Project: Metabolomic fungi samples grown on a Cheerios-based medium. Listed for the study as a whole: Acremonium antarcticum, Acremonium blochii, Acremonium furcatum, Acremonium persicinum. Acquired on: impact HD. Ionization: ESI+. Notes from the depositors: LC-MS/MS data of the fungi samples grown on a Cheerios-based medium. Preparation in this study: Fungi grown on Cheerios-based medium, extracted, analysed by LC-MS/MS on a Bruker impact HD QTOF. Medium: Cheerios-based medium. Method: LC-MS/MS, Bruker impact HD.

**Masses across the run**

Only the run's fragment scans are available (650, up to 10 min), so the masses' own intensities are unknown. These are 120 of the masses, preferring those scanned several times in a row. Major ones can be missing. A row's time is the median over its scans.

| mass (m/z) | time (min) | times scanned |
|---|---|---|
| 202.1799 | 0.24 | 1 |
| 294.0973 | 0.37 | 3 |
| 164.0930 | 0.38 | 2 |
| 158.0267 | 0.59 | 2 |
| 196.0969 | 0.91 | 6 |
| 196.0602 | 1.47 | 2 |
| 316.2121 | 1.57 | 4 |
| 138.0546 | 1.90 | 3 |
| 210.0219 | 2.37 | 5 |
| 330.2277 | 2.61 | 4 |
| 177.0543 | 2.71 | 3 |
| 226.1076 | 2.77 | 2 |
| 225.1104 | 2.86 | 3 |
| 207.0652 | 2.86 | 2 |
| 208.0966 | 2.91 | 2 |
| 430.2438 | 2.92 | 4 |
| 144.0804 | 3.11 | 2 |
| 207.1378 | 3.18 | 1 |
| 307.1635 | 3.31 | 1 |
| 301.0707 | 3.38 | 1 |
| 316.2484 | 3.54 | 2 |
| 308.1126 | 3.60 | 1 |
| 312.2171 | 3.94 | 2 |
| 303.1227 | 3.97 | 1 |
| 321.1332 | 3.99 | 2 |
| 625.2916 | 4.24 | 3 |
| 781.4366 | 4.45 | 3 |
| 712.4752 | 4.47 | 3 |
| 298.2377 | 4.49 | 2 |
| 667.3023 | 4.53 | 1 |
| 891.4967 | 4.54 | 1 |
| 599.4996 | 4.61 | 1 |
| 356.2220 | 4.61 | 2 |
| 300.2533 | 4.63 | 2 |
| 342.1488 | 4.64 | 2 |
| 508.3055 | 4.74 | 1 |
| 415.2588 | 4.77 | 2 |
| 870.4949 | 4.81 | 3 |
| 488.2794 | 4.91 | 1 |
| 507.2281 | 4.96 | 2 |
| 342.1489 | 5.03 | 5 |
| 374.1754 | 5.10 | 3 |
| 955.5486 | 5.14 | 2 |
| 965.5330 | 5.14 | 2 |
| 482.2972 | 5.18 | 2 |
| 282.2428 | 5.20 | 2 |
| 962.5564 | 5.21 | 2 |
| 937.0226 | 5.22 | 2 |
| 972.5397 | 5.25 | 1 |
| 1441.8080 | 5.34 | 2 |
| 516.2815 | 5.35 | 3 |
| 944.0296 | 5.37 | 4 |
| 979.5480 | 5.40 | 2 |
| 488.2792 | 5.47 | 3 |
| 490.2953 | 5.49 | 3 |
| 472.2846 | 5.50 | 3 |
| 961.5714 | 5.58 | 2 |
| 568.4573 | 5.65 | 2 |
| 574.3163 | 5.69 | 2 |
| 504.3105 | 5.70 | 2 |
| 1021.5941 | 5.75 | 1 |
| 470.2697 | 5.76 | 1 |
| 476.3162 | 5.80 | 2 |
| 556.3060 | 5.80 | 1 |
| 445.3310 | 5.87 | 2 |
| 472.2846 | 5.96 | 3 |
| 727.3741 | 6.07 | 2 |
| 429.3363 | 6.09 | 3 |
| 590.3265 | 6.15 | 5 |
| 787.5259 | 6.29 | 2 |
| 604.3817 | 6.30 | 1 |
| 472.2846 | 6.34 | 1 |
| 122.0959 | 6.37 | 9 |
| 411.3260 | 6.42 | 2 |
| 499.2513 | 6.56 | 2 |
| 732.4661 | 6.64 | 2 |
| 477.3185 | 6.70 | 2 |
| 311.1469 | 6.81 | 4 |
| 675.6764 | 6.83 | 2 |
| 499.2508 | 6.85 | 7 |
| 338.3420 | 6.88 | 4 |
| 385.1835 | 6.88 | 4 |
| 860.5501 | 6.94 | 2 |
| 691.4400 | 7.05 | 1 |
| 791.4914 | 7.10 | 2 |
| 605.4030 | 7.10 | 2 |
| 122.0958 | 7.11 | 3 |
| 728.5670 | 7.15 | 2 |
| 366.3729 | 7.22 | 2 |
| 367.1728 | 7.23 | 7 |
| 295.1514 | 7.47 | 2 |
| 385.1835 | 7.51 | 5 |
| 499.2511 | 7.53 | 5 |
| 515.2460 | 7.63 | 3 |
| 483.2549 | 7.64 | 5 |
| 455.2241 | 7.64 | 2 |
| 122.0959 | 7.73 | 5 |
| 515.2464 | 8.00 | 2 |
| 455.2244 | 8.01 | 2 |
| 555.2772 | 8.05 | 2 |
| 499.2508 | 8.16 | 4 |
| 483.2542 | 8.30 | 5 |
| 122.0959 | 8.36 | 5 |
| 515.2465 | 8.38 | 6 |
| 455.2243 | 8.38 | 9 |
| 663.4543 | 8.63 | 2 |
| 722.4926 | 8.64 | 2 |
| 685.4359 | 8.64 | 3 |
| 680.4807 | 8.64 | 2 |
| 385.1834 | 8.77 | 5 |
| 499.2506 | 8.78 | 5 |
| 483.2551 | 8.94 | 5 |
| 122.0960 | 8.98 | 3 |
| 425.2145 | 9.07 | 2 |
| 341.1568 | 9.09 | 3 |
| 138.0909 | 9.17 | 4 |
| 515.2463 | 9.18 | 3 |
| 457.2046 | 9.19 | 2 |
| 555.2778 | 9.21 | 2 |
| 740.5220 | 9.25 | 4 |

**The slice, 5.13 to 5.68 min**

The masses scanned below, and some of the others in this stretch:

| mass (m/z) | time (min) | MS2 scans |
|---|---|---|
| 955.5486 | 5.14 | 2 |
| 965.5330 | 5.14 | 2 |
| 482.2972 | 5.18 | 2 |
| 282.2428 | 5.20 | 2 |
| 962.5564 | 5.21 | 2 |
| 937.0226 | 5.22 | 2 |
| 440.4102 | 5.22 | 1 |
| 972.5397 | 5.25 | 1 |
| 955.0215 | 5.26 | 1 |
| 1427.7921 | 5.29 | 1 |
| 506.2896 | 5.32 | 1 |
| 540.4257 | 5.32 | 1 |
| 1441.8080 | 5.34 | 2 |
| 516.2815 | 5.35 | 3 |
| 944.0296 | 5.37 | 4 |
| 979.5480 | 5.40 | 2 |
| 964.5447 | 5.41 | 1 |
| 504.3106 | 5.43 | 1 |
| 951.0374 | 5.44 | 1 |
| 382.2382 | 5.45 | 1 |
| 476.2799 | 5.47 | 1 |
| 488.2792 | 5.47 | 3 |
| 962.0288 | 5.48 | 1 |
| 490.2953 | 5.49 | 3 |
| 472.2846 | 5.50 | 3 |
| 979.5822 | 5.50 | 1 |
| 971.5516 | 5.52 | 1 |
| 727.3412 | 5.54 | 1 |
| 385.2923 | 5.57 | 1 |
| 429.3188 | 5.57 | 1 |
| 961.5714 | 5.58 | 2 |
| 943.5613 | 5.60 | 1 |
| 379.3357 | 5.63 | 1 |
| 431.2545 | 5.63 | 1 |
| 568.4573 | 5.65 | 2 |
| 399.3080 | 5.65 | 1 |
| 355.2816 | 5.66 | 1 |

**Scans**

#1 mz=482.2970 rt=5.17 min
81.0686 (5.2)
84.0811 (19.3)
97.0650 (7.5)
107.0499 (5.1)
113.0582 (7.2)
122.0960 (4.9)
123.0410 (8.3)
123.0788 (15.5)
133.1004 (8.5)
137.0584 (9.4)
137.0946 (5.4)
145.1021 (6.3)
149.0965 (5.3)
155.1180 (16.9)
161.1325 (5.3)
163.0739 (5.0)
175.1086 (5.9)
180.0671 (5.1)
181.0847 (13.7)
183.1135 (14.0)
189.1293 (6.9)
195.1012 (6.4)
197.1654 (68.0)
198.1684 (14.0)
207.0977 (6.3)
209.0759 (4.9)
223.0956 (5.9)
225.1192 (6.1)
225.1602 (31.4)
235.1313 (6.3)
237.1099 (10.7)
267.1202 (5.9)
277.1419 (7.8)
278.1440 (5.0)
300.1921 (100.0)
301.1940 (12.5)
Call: Ion C23H40N5O6+, likely [M+H]+ of C23H39N5O6; structure open. Estimated probability 0.88.

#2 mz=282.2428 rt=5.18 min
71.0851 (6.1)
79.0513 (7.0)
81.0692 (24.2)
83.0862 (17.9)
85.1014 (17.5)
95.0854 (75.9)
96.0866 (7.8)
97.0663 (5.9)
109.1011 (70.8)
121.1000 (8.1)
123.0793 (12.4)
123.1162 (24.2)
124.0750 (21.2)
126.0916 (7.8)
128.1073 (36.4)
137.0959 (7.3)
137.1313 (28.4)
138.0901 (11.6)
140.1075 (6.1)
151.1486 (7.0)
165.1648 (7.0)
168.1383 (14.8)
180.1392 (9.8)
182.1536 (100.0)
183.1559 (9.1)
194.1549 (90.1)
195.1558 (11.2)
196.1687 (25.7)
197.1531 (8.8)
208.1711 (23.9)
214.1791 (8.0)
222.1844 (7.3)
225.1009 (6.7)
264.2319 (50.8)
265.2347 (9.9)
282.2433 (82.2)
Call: The ion is C17H32NO2+. Estimated probability 1.00.

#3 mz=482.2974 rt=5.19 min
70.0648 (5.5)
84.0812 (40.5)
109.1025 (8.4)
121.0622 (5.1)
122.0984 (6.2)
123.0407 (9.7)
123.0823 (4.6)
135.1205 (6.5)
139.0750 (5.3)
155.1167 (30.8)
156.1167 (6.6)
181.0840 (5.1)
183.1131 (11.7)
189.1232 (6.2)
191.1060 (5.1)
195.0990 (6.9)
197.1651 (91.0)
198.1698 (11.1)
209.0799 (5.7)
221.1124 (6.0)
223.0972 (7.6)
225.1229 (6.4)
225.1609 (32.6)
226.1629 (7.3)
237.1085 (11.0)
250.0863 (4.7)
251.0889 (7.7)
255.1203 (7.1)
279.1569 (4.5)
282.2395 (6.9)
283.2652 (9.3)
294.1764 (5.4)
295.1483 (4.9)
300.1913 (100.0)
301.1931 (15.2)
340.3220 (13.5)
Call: Ion C23H40N5O6+, likely [M+H]+ of C23H39N5O6; structure open. Estimated probability 0.89.

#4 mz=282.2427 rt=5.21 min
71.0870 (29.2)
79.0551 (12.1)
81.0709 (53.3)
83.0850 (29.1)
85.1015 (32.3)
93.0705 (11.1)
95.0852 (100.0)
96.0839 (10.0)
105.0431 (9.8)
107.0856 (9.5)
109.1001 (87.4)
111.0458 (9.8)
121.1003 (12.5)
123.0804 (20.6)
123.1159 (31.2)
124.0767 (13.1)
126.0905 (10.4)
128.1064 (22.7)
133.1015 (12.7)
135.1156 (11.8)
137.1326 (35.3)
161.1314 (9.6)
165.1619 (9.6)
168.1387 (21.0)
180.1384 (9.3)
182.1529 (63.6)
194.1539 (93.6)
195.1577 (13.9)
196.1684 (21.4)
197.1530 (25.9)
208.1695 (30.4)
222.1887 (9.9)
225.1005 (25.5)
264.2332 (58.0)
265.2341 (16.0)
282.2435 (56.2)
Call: The ion is C17H32NO2+. Estimated probability 1.00.

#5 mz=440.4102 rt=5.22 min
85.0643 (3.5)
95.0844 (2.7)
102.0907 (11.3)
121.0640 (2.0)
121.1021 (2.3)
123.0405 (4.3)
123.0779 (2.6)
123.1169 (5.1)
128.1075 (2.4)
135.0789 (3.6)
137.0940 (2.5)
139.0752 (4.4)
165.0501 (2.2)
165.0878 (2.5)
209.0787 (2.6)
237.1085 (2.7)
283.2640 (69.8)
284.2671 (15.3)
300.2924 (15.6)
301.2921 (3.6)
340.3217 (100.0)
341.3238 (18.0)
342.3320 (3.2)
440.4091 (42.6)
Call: Ion C27H54NO3+, likely [M+H]+ of C27H53NO3; structure open. Estimated probability 0.92.
Possible structures for C27H53NO3 [M+H]+ (probability):
- CCCCCCCCCCCCCCCC(=O)OCCN1C(C)(C)CC(O)CC1(C)C (in silico) 0.20
- none of these 0.80

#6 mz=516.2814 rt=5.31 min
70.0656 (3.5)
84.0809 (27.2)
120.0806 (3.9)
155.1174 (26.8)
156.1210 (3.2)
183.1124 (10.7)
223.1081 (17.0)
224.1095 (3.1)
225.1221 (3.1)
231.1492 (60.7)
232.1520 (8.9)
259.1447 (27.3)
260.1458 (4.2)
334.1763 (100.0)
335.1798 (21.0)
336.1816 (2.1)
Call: Ion C26H38N5O6+, likely [M+H]+ of C26H37N5O6; structure open. Estimated probability 0.90.

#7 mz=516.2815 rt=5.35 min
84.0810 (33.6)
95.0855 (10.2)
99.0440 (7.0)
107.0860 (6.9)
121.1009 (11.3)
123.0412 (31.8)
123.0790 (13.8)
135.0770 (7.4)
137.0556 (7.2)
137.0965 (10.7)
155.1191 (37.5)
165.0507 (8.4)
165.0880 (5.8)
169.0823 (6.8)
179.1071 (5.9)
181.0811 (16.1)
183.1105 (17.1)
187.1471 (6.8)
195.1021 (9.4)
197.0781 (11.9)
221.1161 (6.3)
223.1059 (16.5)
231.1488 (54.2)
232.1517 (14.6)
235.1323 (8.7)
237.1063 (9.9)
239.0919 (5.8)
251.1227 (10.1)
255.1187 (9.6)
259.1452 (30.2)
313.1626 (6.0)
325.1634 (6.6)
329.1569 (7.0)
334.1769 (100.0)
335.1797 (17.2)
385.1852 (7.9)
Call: Ion C26H38N5O6+, likely [M+H]+ of C26H37N5O6; structure open. Estimated probability 0.84.

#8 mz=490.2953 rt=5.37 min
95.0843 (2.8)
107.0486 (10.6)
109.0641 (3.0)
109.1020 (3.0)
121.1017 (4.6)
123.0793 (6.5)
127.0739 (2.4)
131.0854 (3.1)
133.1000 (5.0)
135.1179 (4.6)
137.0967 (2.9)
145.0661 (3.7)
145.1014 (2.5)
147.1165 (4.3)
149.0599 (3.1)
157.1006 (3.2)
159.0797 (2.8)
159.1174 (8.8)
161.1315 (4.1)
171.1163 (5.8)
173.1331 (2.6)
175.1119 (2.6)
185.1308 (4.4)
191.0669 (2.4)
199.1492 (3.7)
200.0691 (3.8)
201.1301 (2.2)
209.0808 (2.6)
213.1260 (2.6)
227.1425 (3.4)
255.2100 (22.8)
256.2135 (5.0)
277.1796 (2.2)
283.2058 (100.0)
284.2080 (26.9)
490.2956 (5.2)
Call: By mass alone: 171.1163 C13H15+, 159.1174 C12H15+. Candidate ion formulas, none certain: C23H44N3O6S+, score 0.40. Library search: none.

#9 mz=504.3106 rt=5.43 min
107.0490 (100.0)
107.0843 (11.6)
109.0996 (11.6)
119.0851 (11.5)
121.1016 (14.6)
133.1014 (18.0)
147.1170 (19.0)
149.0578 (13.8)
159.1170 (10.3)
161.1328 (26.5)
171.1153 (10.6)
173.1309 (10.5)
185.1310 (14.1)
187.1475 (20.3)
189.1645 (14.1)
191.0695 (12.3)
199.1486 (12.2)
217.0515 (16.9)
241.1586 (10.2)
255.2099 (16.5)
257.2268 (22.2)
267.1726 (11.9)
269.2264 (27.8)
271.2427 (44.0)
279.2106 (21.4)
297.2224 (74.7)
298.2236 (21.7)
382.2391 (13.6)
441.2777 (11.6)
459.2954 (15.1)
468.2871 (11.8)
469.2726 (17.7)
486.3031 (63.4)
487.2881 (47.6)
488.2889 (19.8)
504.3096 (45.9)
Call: Mass differences fit H2O + NH3 to 469.2726, 2 H2O to 468.2871. Ion formula probably C32H42NO4+. Estimated probability 0.56.
Possible structures for C32H41NO4 [M+H]+ (probability):
- C=CC1(C)C=C(C)C2C3C(Oc4ccc(cc4)CC4(O)CC(C(=O)N4)C(=O)C31)C1C(C)CC(C)CC21C 0.39
- C=CC1(C)C=C(C)C2C3C(Oc4ccc(cc4)CC4(O)CC(=C(O)C31)C(=O)N4)C1C(C)CC(C)CC21C 0.04
- none of these 0.57

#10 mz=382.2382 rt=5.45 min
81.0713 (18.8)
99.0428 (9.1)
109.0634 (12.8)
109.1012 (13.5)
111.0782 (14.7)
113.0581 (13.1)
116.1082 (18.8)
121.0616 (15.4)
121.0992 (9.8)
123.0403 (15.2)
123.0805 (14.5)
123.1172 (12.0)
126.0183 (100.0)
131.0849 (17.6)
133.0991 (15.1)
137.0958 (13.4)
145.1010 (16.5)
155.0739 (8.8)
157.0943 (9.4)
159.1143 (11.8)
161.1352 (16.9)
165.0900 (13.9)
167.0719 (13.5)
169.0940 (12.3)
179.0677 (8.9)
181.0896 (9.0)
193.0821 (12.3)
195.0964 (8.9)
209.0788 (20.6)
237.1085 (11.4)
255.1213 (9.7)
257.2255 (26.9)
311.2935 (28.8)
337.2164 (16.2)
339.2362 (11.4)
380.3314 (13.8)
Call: Mass differences fit CH3NO to 337.2164. By mass alone: 145.1010 C11H13+, 131.0849 C10H11+, 126.0183 C5H4NO3+, 123.1172 C9H15+, 109.1012 C8H13+. No confident formula. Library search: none.

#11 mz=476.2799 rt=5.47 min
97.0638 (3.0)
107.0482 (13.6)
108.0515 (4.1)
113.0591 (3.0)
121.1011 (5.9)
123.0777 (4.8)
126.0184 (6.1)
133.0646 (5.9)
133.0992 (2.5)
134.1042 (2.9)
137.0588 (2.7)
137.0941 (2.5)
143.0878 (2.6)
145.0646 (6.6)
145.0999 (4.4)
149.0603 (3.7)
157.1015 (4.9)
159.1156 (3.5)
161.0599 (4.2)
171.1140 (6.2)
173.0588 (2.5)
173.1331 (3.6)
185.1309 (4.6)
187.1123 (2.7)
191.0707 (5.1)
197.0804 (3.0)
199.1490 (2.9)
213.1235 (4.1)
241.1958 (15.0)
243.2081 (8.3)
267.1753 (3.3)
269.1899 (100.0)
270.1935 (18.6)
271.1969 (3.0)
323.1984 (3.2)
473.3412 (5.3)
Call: Ion formula probably C30H38NO4+. Estimated probability 0.51.

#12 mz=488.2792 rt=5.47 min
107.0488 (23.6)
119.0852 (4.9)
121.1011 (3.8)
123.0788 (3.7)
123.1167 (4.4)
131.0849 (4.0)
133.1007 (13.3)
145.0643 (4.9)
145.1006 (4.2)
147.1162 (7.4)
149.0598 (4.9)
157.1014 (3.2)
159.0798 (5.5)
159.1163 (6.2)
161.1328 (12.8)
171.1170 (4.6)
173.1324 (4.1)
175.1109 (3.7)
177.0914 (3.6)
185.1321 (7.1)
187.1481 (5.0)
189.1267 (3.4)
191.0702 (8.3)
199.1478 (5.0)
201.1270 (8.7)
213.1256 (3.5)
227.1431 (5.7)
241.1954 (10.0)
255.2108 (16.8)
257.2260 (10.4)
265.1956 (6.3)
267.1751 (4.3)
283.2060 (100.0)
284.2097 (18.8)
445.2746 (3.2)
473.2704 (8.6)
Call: Ion formula probably C31H38NO4+. Estimated probability 0.58.

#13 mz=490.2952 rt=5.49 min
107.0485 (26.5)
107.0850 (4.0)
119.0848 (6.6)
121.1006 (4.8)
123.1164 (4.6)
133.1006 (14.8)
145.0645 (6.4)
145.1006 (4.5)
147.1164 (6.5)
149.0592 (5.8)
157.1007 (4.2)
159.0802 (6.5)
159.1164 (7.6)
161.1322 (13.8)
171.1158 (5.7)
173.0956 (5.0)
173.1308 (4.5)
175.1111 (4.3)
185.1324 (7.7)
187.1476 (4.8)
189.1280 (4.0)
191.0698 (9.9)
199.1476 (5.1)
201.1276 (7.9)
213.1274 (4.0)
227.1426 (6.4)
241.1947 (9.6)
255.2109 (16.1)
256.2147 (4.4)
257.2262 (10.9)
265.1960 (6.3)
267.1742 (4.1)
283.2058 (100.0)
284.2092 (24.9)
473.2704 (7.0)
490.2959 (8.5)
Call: By mass alone: 161.1322 C12H17+, 159.1164 C12H15+, 147.1164 C11H15+, 133.1006 C10H13+. Candidate ion formulas, none certain: C31H40NO4+, score 0.57; C23H44N3O6S+, score 0.35. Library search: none.

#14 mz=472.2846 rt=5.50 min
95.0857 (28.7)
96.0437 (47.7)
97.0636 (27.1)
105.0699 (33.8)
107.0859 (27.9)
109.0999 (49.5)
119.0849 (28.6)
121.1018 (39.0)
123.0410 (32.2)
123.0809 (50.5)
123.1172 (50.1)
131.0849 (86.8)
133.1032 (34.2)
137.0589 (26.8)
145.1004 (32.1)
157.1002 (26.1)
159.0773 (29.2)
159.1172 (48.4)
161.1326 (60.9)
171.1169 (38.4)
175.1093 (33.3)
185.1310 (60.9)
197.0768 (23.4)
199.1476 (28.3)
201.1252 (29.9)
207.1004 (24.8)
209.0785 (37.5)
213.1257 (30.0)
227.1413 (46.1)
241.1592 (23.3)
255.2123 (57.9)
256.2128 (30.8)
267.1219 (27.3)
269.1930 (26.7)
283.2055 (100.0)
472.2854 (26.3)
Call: By mass alone: 161.1326 C12H17+, 159.1172 C12H15+, 131.0849 C10H11+, 123.1172 C9H15+, 121.1018 C9H13+. Candidate ion formulas, none certain: C23H42N3O5S+, score 0.10. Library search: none.

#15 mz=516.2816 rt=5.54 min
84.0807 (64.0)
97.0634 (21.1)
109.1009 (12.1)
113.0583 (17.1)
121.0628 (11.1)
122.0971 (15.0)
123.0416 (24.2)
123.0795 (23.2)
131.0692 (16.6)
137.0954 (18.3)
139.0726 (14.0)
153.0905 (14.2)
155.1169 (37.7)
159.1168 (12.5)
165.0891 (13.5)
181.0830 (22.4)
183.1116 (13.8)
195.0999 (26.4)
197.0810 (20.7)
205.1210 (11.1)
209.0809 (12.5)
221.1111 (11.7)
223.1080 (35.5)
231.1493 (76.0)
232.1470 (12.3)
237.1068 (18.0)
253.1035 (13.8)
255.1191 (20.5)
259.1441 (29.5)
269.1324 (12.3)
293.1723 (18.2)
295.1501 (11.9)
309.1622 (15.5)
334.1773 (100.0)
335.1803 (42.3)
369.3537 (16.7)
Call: By mass alone: 159.1168 C12H15+, 122.0971 C8H12N+, 109.1009 C8H13+, 84.0807 C5H10N+. Commonly read as 84.0807 (lysine or pipecolate immonium), though other structures fit. No confident formula. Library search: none.

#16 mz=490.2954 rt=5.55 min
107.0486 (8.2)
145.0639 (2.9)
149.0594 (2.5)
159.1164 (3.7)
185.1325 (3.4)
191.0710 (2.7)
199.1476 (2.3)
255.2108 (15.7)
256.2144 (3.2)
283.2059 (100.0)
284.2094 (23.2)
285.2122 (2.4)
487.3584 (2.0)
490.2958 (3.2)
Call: Candidate ion formulas, none certain: C23H44N3O6S+, score 0.37. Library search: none.

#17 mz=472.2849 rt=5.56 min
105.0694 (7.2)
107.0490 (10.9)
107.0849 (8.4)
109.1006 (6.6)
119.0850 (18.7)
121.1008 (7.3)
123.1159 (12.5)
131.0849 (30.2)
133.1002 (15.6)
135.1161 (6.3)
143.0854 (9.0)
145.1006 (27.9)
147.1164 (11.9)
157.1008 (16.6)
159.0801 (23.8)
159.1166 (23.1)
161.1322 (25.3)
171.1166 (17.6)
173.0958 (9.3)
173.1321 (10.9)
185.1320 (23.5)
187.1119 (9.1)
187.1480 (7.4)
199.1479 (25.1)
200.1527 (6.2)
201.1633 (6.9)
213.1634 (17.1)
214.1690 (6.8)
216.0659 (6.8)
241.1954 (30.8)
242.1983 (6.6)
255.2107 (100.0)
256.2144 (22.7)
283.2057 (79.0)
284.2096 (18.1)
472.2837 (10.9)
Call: By mass alone: 161.1322 C12H17+, 159.1166 C12H15+, 145.1006 C11H13+, 131.0849 C10H11+, 119.0850 C9H11+. Candidate ion formulas, none certain: C31H38NO3+, score 0.48; C23H42N3O5S+, score 0.11. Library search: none.

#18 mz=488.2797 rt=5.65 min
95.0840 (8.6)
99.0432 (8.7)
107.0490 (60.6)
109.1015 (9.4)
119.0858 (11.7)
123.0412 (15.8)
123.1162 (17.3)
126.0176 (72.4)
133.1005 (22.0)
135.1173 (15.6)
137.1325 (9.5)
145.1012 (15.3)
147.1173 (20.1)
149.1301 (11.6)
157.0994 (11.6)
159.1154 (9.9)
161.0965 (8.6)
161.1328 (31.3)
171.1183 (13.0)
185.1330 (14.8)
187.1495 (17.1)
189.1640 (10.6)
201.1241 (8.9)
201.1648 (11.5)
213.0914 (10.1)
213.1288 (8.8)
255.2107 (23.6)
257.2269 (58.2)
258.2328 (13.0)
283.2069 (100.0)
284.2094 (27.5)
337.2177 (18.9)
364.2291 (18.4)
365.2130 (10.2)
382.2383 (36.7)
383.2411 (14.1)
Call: By mass alone: 161.1328 C12H17+, 147.1173 C11H15+, 135.1173 C10H15+, 133.1005 C10H13+, 123.1162 C9H15+. No confident formula. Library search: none.

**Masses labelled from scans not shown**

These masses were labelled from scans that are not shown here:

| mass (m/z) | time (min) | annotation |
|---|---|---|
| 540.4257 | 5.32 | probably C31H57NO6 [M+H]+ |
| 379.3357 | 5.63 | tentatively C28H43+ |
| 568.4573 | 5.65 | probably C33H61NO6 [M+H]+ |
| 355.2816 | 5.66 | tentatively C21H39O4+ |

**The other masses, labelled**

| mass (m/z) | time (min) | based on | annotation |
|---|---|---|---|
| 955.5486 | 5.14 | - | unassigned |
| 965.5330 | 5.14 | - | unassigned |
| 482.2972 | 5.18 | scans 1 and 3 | probably C23H39N5O6 [M+H]+ |
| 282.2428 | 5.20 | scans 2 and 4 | C17H32NO2+ |
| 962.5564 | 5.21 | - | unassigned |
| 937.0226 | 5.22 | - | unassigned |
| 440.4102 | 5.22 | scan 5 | probably C27H53NO3 [M+H]+ |
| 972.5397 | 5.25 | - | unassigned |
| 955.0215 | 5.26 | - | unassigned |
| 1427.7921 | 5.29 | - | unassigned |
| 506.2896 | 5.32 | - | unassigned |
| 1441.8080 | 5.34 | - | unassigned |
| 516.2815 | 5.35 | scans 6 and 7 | probably C26H37N5O6 [M+H]+ |
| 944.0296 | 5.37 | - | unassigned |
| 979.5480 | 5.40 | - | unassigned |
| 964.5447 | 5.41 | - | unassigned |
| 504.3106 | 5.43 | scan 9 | tentatively C32H42NO4+ |
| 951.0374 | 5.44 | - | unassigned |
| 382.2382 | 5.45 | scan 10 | unassigned |
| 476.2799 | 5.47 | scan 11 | tentatively C30H38NO4+ |
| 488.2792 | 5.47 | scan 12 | tentatively C31H38NO4+ |
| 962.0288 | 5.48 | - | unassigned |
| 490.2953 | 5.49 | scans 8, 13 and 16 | unassigned |
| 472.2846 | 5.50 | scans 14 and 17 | unassigned |
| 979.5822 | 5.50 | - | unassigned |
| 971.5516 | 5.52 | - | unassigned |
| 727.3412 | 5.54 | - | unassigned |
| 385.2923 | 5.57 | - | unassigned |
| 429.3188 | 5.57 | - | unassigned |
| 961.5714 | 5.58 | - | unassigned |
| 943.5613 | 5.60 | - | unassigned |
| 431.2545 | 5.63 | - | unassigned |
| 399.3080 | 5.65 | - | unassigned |